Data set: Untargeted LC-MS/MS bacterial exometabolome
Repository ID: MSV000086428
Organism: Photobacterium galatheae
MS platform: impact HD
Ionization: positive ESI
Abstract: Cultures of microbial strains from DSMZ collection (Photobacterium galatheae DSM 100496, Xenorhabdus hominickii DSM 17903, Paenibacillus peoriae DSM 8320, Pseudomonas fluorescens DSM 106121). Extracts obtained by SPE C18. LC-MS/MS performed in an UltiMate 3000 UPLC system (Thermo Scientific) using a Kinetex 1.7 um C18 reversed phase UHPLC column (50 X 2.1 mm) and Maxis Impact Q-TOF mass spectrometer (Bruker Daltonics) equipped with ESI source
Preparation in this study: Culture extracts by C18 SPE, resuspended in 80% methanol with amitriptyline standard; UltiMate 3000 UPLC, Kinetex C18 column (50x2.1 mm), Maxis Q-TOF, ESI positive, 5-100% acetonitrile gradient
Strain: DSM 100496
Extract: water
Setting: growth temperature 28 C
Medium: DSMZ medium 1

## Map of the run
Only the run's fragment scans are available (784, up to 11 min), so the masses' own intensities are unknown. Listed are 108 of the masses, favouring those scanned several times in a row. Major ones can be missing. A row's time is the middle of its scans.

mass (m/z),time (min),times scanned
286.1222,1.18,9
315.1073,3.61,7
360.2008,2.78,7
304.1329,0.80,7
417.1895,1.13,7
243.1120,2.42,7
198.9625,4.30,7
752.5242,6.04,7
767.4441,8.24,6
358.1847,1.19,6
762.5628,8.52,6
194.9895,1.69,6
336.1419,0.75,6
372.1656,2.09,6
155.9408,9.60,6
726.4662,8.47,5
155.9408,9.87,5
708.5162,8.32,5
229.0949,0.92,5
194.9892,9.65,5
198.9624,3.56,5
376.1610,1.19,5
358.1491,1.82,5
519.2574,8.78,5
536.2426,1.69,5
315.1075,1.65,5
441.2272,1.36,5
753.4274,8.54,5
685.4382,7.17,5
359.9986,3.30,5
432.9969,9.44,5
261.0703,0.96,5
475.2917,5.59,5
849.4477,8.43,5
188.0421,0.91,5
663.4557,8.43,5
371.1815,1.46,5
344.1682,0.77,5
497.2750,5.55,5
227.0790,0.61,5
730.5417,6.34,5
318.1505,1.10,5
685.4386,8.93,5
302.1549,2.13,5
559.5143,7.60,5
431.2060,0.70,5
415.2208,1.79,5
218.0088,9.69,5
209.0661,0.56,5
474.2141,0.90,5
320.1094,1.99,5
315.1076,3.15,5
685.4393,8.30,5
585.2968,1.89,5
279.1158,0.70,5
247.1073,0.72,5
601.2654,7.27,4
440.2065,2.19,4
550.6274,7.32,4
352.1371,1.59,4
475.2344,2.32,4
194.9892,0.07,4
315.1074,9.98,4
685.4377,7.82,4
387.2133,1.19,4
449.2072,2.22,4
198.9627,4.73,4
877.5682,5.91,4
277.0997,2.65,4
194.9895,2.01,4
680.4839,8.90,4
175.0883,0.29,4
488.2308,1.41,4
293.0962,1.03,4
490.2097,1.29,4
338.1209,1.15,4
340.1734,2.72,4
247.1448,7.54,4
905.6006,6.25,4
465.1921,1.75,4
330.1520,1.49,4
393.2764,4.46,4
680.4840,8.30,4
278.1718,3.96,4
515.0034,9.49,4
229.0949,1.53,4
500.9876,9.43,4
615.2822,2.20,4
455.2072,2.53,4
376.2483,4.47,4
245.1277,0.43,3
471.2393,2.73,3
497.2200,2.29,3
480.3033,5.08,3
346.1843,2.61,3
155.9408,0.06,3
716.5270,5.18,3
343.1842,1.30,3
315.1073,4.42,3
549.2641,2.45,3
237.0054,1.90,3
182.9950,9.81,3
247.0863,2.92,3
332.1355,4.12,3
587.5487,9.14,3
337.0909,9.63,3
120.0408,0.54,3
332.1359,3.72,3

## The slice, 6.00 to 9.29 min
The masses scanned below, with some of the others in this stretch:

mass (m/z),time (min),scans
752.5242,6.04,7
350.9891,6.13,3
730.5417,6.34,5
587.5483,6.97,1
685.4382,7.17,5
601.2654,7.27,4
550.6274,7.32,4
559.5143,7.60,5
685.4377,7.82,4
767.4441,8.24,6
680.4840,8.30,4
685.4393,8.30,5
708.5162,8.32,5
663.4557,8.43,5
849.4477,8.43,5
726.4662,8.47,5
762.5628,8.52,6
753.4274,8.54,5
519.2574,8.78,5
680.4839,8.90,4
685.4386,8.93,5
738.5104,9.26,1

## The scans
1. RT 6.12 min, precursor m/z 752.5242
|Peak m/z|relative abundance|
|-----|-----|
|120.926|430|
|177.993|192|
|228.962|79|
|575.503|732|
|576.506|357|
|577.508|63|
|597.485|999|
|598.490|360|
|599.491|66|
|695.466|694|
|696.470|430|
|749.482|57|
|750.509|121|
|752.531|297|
Best ion formula, uncertain: C40H76NNaO8P+.
Peaks: 695.466 = C37H69NaO8P+

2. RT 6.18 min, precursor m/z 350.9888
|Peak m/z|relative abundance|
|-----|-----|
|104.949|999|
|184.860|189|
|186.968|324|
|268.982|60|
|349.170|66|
Likely inorganic or metal-containing ion.

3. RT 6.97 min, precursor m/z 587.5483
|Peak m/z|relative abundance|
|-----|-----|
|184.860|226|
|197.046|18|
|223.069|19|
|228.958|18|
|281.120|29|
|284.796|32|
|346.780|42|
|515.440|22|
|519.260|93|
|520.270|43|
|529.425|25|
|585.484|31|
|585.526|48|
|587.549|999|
Likely inorganic or metal-containing ion.

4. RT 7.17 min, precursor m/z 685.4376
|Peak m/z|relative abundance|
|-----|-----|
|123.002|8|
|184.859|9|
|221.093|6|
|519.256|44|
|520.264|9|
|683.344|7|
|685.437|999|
Best ion formula, uncertain: C42H63NaO4P+. Another ion of the same compound would help confirm this.

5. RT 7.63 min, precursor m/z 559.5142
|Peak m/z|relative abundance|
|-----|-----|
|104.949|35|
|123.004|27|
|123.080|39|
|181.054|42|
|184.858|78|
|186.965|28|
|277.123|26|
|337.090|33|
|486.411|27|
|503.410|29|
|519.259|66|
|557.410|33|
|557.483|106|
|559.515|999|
Likely inorganic or metal-containing ion. This scan alone may not settle the call.

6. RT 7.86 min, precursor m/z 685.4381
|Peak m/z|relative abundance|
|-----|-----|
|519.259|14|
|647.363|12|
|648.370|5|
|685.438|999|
Best ion formula, uncertain: C42H63NaO4P+. Another ion of the same compound would help confirm this.

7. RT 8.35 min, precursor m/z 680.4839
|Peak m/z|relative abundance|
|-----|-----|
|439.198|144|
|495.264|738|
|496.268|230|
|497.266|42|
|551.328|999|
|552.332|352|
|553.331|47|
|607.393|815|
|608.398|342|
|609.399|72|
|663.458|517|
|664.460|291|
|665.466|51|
Likely Tris(2,4-di-tert-butylphenyl)phosphate, CC(C)(C)c1ccc(OP(=O)(Oc2ccc(C(C)(C)C)cc2C(C)(C)C)Oc2ccc(C(C)(C)C)cc2C(C)(C)C)c(C(C)(C)C)c1 (C42H63O4P, [M+NH4]+). Class: Organic phosphoric acids and derivatives.
Peaks: 663.458 = C42H64O4P+ | 607.393 = C38H56O4P+ | 551.328 = C34H48O4P+ | 495.264 = C30H40O4P+
Candidates for C42H63O4P [M+NH4]+, with the chance of each: 0.80 Tris(2,4-di-tert-butylphenyl)phosphate, CC(C)(C)c1ccc(OP(=O)(Oc2ccc(C(C)(C)C)cc2C(C)(C)C)Oc2ccc(C(C)(C)C)cc2C(C)(C)C)c(C(C)(C)C)c1 | 0.20 something else

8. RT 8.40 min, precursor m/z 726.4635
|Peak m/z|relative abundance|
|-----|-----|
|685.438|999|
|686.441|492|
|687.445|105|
Candidate ion formulas, none certain: C35H68NO14+ 0.08.

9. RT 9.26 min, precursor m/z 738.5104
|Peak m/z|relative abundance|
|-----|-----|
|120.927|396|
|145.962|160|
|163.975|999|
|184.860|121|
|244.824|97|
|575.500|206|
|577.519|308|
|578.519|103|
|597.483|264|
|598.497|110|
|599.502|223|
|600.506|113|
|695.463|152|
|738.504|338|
Best ion formula, uncertain: C39H74NNaO8P+.
Peaks: 738.504 = C39H74NNaO8P+ (precursor) | 695.463 = C37H69NaO8P+ | 599.502 = C37H68NaO4+ | 597.483 = C37H66NaO4+ | 163.975 = C3H3NO5P+ | 145.962 = CH2NNaO4P+

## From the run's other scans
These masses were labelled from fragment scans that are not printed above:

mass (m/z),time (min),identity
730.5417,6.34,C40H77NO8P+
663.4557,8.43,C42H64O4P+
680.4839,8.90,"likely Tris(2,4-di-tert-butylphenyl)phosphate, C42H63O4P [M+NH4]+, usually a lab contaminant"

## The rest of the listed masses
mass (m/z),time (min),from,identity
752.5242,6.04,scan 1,tentatively C40H76NNaO8P+
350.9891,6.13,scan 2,probably an inorganic or metal-containing ion
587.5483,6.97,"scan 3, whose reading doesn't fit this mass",unassigned
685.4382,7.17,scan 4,tentatively C42H63NaO4P+
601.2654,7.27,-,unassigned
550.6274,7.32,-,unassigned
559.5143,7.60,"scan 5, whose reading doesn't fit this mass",unassigned
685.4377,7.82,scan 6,tentatively C42H63NaO4P+
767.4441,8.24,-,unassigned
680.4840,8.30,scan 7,"likely Tris(2,4-di-tert-butylphenyl)phosphate, C42H63O4P [M+NH4]+, usually a lab contaminant"
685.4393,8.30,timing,"probably [M+Na]+ of the molecule that gives 680.4840 (likely Tris(2,4-di-tert-butylphenyl)phosphate), usually a lab contaminant"
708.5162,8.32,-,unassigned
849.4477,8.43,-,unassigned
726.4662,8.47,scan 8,unassigned
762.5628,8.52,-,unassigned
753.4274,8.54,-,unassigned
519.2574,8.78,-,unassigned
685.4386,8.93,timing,"probably [M+Na]+ of the molecule that gives 680.4839 (likely Tris(2,4-di-tert-butylphenyl)phosphate), usually a lab contaminant"
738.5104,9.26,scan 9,tentatively C39H74NNaO8P+

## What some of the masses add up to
- At 8.30 min, 2 masses probably come from one molecule, likely Tris(2,4-di-tert-butylphenyl)phosphate (C42H63O4P), usually a lab contaminant: 680.4840 [M+NH4]+ and 685.4393 [M+Na]+.
- At 8.90 min, 2 masses probably come from one molecule, likely Tris(2,4-di-tert-butylphenyl)phosphate (C42H63O4P), usually a lab contaminant: 680.4839 [M+NH4]+ and 685.4386 [M+Na]+.